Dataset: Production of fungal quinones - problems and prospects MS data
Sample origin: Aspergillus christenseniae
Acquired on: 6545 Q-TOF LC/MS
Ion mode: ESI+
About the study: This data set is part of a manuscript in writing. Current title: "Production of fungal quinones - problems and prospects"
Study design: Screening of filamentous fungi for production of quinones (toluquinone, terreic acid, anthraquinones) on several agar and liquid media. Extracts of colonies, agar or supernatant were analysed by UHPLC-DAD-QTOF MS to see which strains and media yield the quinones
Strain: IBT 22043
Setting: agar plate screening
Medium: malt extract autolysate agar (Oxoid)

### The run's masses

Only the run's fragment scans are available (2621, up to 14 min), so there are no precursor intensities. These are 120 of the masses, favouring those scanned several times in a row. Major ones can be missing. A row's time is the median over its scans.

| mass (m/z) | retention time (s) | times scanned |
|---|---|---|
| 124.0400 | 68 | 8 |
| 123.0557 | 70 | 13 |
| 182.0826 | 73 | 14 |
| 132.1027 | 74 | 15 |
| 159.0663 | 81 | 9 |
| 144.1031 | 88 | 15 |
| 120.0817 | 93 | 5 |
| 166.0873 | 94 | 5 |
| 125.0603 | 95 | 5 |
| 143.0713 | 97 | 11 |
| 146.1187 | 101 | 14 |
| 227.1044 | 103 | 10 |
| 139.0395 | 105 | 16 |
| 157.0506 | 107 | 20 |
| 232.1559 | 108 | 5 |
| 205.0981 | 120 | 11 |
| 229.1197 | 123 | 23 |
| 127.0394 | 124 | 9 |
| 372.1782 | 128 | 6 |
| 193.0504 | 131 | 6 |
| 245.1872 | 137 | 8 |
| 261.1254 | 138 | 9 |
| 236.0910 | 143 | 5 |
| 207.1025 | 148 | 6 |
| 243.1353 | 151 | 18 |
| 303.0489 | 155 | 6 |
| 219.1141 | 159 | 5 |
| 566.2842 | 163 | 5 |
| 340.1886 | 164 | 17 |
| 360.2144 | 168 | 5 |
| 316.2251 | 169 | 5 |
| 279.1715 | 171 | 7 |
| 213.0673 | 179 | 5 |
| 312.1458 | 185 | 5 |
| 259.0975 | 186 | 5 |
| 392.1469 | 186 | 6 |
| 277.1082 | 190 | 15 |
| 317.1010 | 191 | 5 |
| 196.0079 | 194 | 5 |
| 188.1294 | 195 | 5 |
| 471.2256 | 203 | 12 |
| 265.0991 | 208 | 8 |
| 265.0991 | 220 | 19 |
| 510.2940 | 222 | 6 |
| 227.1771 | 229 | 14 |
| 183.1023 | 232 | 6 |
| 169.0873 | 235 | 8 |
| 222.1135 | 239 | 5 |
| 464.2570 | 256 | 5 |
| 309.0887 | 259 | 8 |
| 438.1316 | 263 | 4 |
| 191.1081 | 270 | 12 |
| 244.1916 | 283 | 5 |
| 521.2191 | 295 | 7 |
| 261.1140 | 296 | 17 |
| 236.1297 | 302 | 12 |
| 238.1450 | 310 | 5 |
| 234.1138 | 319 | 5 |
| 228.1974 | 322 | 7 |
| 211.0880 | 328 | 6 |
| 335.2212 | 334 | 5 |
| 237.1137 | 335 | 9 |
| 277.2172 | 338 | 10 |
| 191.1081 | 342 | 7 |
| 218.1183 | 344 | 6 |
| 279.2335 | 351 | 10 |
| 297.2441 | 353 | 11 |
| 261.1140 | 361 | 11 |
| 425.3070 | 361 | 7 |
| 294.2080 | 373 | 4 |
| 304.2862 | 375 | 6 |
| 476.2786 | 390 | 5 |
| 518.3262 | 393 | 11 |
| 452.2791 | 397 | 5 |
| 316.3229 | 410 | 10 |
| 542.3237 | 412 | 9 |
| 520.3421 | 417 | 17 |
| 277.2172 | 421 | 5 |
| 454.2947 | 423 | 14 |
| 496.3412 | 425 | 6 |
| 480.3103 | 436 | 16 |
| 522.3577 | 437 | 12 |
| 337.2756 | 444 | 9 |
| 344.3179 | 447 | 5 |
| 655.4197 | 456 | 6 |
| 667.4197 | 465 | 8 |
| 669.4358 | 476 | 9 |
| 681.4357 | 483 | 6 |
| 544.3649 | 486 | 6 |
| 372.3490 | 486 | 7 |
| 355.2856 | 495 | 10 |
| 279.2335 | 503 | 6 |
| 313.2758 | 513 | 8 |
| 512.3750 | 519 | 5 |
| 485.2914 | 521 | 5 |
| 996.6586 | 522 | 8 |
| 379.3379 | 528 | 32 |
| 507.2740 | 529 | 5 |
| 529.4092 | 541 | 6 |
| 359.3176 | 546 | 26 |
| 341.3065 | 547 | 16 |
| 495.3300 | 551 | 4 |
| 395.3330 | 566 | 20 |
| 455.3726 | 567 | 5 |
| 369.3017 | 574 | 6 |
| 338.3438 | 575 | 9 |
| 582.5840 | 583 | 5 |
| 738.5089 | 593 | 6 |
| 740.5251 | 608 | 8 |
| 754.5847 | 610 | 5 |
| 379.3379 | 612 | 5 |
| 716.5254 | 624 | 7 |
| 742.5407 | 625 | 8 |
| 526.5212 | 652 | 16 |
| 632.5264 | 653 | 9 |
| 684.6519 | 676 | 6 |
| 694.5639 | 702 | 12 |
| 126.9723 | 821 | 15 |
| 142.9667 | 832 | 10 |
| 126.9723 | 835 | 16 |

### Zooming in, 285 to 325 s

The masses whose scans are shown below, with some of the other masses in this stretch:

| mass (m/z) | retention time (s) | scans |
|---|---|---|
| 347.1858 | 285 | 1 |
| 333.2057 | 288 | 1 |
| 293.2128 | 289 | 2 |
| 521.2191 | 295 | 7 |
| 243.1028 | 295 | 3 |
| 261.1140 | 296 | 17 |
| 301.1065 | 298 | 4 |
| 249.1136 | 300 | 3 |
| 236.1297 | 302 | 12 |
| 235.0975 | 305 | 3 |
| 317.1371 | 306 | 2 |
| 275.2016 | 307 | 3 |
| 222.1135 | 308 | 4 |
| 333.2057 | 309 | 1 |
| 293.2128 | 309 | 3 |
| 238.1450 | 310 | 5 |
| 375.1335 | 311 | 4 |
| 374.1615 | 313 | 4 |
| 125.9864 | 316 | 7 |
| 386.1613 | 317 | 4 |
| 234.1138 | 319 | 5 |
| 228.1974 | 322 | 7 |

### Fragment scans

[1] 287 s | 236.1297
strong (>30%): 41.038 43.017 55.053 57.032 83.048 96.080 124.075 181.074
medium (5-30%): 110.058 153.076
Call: Likely formula C13H17NO3 ([M+H]+, ion C13H18NO3+).
Assigned peaks: 124.075 = C7H10NO+; 96.080 = C6H10N+; 83.048 = C5H7O+; 55.053 = C4H7+; 43.017 = C2H3O+; 41.038 = C3H5+

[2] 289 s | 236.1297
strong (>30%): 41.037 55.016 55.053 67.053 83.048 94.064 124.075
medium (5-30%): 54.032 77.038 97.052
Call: Ion formula probably C13H18NO3+.
Assigned peaks: 124.075 = C7H10NO+; 94.064 = C6H8N+; 83.048 = C5H7O+; 77.038 = C6H5+; 67.053 = C5H7+; 55.053 = C4H7+; 41.037 = C3H5+

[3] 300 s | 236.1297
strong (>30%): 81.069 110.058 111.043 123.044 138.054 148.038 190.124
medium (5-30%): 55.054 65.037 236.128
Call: Likely formula C13H17NO3 ([M+H]+, ion C13H18NO3+).
Assigned peaks: 236.128 = precursor; 148.038 = C8H6NO2+ (loss of C5H12O); 138.054 = C7H8NO2+ (loss of C6H10O); 111.043 = C6H7O2+; 110.058 = C6H8NO+; 81.069 = C6H9+; 65.037 = C5H5+; 55.054 = C4H7+
Chance of each structure for C13H17NO3 [M+H]+: CCC(C)CC1C(=O)OCc2ccc(C=O)n21 (9%); 5-hydroxy-2-[(E)-3-oxooct-1-enyl]-1H-pyridin-4-one, CCCCCC(=O)C=Cc1cc(=O)c(O)c[nH]1 (5%); not listed (86%)

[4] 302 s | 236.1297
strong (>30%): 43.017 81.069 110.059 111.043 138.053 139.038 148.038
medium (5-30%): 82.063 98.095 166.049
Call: Likely formula C13H17NO3 ([M+H]+, ion C13H18NO3+).
Assigned peaks: 166.049 = C8H8NO3+ (loss of C5H10); 148.038 = C8H6NO2+ (loss of C5H12O); 139.038 = C7H7O3+ (loss of C6H11N); 138.053 = C7H8NO2+ (loss of C6H10O); 111.043 = C6H7O2+; 110.059 = C6H8NO+; 98.095 = C6H12N+; 81.069 = C6H9+; 43.017 = C2H3O+

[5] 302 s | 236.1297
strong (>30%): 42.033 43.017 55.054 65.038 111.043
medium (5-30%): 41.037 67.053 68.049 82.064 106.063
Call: Likely formula C13H17NO3 ([M+H]+, ion C13H18NO3+).
Assigned peaks: 111.043 = C6H7O2+; 82.064 = C5H8N+; 68.049 = C4H6N+; 67.053 = C5H7+; 65.038 = C5H5+; 55.054 = C4H7+; 43.017 = C2H3O+; 42.033 = C2H4N+; 41.037 = C3H5+

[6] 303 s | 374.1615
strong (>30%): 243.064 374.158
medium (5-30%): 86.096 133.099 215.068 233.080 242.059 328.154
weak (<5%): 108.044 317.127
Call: Ion formula probably C20H24NO6+.
Assigned peaks: 374.158 = precursor; 328.154 = C19H22NO4+ (loss of CH2O2); 243.064 = C14H11O4+; 233.080 = C13H13O4+; 215.068 = C13H11O3+; 108.044 = C6H6NO+; 86.096 = C5H12N+

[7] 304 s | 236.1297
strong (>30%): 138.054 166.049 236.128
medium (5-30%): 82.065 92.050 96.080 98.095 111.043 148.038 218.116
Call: Likely formula C13H17NO3 ([M+H]+, ion C13H18NO3+).
Assigned peaks: 236.128 = precursor; 218.116 = C13H16NO2+ (loss of H2O); 166.049 = C8H8NO3+ (loss of C5H10); 148.038 = C8H6NO2+ (loss of C5H12O); 138.054 = C7H8NO2+ (loss of C6H10O); 111.043 = C6H7O2+; 98.095 = C6H12N+; 96.080 = C6H10N+; 92.050 = C6H6N+; 82.065 = C5H8N+

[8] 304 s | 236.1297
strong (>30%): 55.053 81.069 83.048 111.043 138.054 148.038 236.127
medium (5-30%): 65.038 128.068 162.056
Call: Likely formula C13H17NO3 ([M+H]+, ion C13H18NO3+).
Assigned peaks: 236.127 = precursor; 148.038 = C8H6NO2+ (loss of C5H12O); 138.054 = C7H8NO2+ (loss of C6H10O); 111.043 = C6H7O2+; 83.048 = C5H7O+; 81.069 = C6H9+; 65.038 = C5H5+; 55.053 = C4H7+

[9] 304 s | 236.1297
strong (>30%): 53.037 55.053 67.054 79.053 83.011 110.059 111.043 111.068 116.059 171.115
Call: Composition C13H18NO3+; not identified further.
Assigned peaks: 111.043 = C6H7O2+; 110.059 = C6H8NO+; 83.011 = C4H3O2+; 79.053 = C6H7+; 67.054 = C5H7+; 55.053 = C4H7+; 53.037 = C4H5+

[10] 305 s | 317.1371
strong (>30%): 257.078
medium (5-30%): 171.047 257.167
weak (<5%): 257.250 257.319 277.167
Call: Ion formula probably C16H22NaO5+. This scan alone may not settle the call.
Assigned peaks: 257.078 = C13H14NaO4+ (loss of C3H8O)

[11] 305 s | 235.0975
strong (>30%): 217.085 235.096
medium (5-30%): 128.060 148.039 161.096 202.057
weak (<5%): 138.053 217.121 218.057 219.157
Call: Ion formula probably C13H15O4+.
Assigned peaks: 235.096 = precursor; 217.085 = C13H13O3+ (loss of H2O); 128.060 = C10H8+•

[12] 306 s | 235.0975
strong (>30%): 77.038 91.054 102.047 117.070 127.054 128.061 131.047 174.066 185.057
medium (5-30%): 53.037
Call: Composition C13H15O4+; not identified further.
Assigned peaks: 174.066 = C11H10O2+•; 131.047 = C9H7O+; 128.061 = C10H8+•; 127.054 = C10H7+; 117.070 = C9H9+; 91.054 = C7H7+; 77.038 = C6H5+; 53.037 = C4H5+

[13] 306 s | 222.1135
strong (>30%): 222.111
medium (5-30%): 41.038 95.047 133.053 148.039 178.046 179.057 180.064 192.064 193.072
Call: Composition C12H16NO3+; not identified further.
Assigned peaks: 222.111 = precursor; 193.072 = C10H11NO3+•; 192.064 = C10H10NO3+ (loss of C2H6); 180.064 = C9H10NO3+ (loss of C3H6); 179.057 = C9H9NO3+•; 148.039 = C8H6NO2+ (loss of C4H10O); 41.038 = C3H5+
Chance of each structure for C12H15NO3 [M+H]+: 7,8-dimethoxy-2-methyl-3,4-dihydroisoquinolin-2-ium-6-ol, COC1=C(OC)C2=CN(C)CCC2=CC1=O (13%); not listed (87%)

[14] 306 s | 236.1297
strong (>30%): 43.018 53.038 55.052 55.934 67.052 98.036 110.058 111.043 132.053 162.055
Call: Ion formula probably C13H18NO3+.
Assigned peaks: 111.043 = C6H7O2+; 110.058 = C6H8NO+; 53.038 = C4H5+; 43.018 = C2H3O+

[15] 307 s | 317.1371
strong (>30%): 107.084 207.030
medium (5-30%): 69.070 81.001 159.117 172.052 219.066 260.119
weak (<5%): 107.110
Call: Ion formula probably C16H22NaO5+. This scan alone may not settle the call.

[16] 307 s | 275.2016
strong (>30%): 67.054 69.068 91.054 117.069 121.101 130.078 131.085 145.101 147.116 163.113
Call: Composition C18H27O2+; not identified further.
Assigned peaks: 147.116 = C11H15+; 145.101 = C11H13+; 131.085 = C10H11+; 117.069 = C9H9+; 91.054 = C7H7+; 67.054 = C5H7+

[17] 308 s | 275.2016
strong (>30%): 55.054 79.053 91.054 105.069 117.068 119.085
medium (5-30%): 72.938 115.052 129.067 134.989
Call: Likely formula C18H26O2 ([M+H]+, ion C18H27O2+).
Assigned peaks: 119.085 = C9H11+; 105.069 = C8H9+; 91.054 = C7H7+; 79.053 = C6H7+; 55.054 = C4H7+
Chance of each structure for C18H26O2 [M+H]+: Nandrolone, CC12CCC3C4CCC(=O)C=C4CCC3C1CCC2O (23%); not listed (77%)

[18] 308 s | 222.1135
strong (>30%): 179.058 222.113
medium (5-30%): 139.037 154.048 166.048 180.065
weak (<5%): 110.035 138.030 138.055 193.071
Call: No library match. No formula scored well. Mass differences fit C3H6 to 180.065, C4H8 to 166.048, C5H8 to 154.048. Small ions: 138.055 C7H8NO2+.

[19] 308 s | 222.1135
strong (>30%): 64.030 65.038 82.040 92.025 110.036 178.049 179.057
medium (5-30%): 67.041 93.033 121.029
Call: Likely formula C12H15NO3 ([M+H]+, ion C12H16NO3+).
Assigned peaks: 179.057 = C9H9NO3+•; 178.049 = C9H8NO3+ (loss of C3H8); 110.036 = C6H6O2+•; 93.033 = C6H5O+; 92.025 = C6H4O+•; 65.038 = C5H5+; 64.030 = C5H4+•

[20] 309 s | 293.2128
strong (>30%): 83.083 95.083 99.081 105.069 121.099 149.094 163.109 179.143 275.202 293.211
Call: Likely formula C18H28O3 ([M+H]+, ion C18H29O3+).

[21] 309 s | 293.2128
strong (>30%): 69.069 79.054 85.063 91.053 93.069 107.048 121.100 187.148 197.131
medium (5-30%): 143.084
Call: Composition C18H29O3+; not identified further.
Assigned peaks: 197.131 = C15H17+; 143.084 = C11H11+; 121.100 = C9H13+; 107.048 = C7H7O+; 93.069 = C7H9+; 91.053 = C7H7+; 85.063 = C5H9O+; 79.054 = C6H7+; 69.069 = C5H9+

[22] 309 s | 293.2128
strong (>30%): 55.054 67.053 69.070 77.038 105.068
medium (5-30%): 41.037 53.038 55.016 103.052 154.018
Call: Composition C18H29O3+; not identified further.
Assigned peaks: 105.068 = C8H9+; 77.038 = C6H5+; 69.070 = C5H9+; 67.053 = C5H7+; 55.054 = C4H7+; 53.038 = C4H5+

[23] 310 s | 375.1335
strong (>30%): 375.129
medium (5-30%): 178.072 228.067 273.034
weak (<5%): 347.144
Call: Ion formula probably C20H20N2NaO4+.

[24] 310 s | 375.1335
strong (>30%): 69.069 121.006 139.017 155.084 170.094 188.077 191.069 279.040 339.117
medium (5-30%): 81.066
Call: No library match. Candidate ion formulas, none certain: C15H24N2O7P+, score 0.26. Small ions: 170.094 C12H12N+, 155.084 C12H11+, 69.069 C5H9+.

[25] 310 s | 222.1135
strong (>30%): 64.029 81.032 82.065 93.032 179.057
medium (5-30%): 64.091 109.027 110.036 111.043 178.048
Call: Ion formula probably C12H16NO3+.
Assigned peaks: 179.057 = C9H9NO3+•; 178.048 = C9H8NO3+ (loss of C3H8); 111.043 = C6H7O2+; 110.036 = C6H6O2+•; 109.027 = C6H5O2+; 93.032 = C6H5O+; 82.065 = C5H8N+; 81.032 = C5H5O+

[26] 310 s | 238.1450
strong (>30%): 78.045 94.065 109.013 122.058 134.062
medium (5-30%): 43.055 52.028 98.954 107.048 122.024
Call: Ion formula probably C13H20NO3+.
Assigned peaks: 122.024 = C6H4NO2+; 107.048 = C7H7O+; 94.065 = C6H8N+; 78.045 = C6H6+•; 43.055 = C3H7+

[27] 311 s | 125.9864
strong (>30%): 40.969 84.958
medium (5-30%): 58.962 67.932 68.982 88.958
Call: Likely inorganic or metal-containing ion.

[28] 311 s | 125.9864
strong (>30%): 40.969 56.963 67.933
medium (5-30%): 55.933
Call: Likely inorganic or metal-containing ion.

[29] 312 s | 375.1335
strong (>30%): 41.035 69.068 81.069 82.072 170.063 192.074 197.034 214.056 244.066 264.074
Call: Ion formula probably C20H20N2NaO4+. Another ion of the same compound would help confirm this. Some main peaks are unassigned, so the spectrum may be mixed.

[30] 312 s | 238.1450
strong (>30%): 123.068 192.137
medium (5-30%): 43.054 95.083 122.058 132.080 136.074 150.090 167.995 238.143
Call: Likely formula C13H19NO3 ([M+H]+, ion C13H20NO3+).
Assigned peaks: 238.143 = precursor; 192.137 = C12H18NO+ (loss of CH2O2); 150.090 = C9H12NO+ (loss of C4H8O2); 136.074 = C8H10NO+; 132.080 = C9H10N+; 123.068 = C7H9NO+•; 43.054 = C3H7+

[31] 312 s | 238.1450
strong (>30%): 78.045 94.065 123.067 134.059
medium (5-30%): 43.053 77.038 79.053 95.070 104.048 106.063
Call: Likely formula C13H19NO3 ([M+H]+, ion C13H20NO3+).
Assigned peaks: 134.059 = C8H8NO+; 123.067 = C7H9NO+•; 104.048 = C7H6N+; 94.065 = C6H8N+; 79.053 = C6H7+; 78.045 = C6H6+•; 77.038 = C6H5+; 43.053 = C3H7+

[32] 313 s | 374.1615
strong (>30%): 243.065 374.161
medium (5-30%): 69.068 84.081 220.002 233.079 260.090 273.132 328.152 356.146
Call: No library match. No formula scored well. Mass differences fit H2O to 356.146, CH2O2 to 328.152. Small ions: 84.081 C5H10N+.

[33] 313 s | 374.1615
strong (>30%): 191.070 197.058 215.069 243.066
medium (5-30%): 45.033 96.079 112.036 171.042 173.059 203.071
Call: Ion formula probably C20H24NO6+.
Assigned peaks: 243.066 = C17H9NO+•; 215.069 = C13H11O3+; 203.071 = C15H9N+•; 197.058 = C13H9O2+; 191.070 = C11H11O3+; 173.059 = C11H9O2+; 171.042 = C11H7O2+; 96.079 = C6H10N+; 45.033 = C2H5O+
Chance of each structure for C20H23NO6 [M+H]+: CCCCC(NC(=O)COc1ccc2c3c(c(=O)oc2c1)CCC3)C(=O)O (10%); O=C(O)CCCCCNC(=O)COc1ccc2c3c(c(=O)oc2c1)CCC3 (6%); CCC(C)C(NC(=O)COc1ccc2c3c(c(=O)oc2c1)CCC3)C(=O)O (3%); CC(C)CC(NC(=O)COc1ccc2c3c(c(=O)oc2c1)CCC3)C(=O)O (3%); not listed (78%)

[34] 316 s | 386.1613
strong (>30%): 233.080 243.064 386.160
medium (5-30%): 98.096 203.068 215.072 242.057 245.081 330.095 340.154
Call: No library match. No formula scored well. Mass differences fit C4H8 to 330.095. Small ions: 98.096 C6H12N+.

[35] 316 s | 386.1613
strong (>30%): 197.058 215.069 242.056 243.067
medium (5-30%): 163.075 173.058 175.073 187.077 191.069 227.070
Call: Ion formula probably C21H24NO6+.
Assigned peaks: 242.056 = C14H10O4+•; 215.069 = C13H11O3+; 197.058 = C13H9O2+; 191.069 = C11H11O3+; 173.058 = C11H9O2+; 163.075 = C10H11O2+

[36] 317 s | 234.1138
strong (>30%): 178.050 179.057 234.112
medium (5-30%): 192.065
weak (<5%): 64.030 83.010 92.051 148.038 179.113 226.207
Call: Composition C13H16NO3+; not identified further. This scan alone may not settle the call.

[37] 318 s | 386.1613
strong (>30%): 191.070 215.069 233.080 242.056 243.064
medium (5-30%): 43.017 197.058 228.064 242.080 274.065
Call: Ion formula probably C21H24NO6+.
Assigned peaks: 243.064 = C14H11O4+; 242.080 = C14H12NO3+; 242.056 = C14H10O4+•; 233.080 = C13H13O4+; 228.064 = C13H10NO3+; 215.069 = C13H11O3+; 197.058 = C13H9O2+; 191.070 = C11H11O3+; 43.017 = C2H3O+

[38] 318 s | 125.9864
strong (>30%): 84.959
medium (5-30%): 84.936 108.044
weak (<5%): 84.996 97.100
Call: Likely inorganic or metal-containing ion.

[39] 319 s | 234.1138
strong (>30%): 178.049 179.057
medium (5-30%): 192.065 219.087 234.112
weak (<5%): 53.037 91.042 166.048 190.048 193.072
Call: Likely formula C13H15NO3 ([M+H]+, ion C13H16NO3+).
Assigned peaks: 234.112 = precursor; 192.065 = C10H10NO3+ (loss of C3H6); 179.057 = C9H9NO3+•; 178.049 = C9H8NO3+ (loss of C4H8)
Chance of each structure for C13H15NO3 [M+H]+: CC(C)=CCc1c(O)cc2c(c1O)CNC2=O (in silico) (11%); not listed (89%)

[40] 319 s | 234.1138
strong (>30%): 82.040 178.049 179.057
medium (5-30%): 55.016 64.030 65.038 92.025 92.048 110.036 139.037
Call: Ion formula probably C13H16NO3+.
Assigned peaks: 179.057 = C9H9NO3+•; 178.049 = C9H8NO3+ (loss of C4H8); 139.037 = C7H7O3+ (loss of C6H9N); 110.036 = C6H6O2+•; 92.048 = C6H6N+; 92.025 = C6H4O+•; 65.038 = C5H5+; 64.030 = C5H4+•

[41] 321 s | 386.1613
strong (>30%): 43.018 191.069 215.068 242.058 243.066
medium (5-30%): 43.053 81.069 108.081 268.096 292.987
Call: Ion formula probably C21H24NO6+. This scan alone may not settle the call.

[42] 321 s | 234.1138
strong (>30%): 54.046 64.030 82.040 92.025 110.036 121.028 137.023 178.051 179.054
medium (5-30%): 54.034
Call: Ion formula probably C13H16NO3+.
Assigned peaks: 137.023 = C7H5O3+ (loss of C6H11N); 121.028 = C7H5O2+; 110.036 = C6H6O2+•; 92.025 = C6H4O+•; 64.030 = C5H4+•; 54.034 = C3H4N+

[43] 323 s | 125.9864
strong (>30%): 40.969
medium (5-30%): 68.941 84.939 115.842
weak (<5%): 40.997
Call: Likely inorganic or metal-containing ion.

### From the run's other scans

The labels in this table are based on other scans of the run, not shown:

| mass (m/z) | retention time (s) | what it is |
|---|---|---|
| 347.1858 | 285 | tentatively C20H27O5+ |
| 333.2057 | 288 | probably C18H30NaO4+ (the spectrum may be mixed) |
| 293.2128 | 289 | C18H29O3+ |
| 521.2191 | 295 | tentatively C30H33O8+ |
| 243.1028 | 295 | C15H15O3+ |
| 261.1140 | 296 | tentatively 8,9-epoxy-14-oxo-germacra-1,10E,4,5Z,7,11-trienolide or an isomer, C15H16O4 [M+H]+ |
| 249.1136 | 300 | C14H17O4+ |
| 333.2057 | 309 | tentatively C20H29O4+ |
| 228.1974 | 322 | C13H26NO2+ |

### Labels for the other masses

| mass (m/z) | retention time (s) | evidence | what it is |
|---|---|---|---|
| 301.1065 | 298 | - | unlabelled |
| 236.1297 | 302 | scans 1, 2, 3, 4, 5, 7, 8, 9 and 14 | probably C13H17NO3 [M+H]+ |
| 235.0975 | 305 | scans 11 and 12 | tentatively C13H15O4+ |
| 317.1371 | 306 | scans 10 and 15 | tentatively C16H22NaO5+ |
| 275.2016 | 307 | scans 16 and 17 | probably C18H26O2 [M+H]+ |
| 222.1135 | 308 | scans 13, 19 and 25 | probably C12H15NO3 [M+H]+ |
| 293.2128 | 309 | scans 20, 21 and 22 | probably C18H28O3 [M+H]+ |
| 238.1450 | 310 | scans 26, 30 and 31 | probably C13H19NO3 [M+H]+ |
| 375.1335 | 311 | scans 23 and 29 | tentatively C20H20N2NaO4+ |
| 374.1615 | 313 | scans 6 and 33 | tentatively C20H24NO6+ |
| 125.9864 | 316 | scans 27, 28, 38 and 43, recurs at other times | probably an inorganic or metal-containing ion (perhaps background, or a peak's tail) |
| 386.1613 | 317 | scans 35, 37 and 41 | tentatively C21H24NO6+ |
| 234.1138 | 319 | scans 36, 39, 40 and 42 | probably C13H15NO3 [M+H]+ |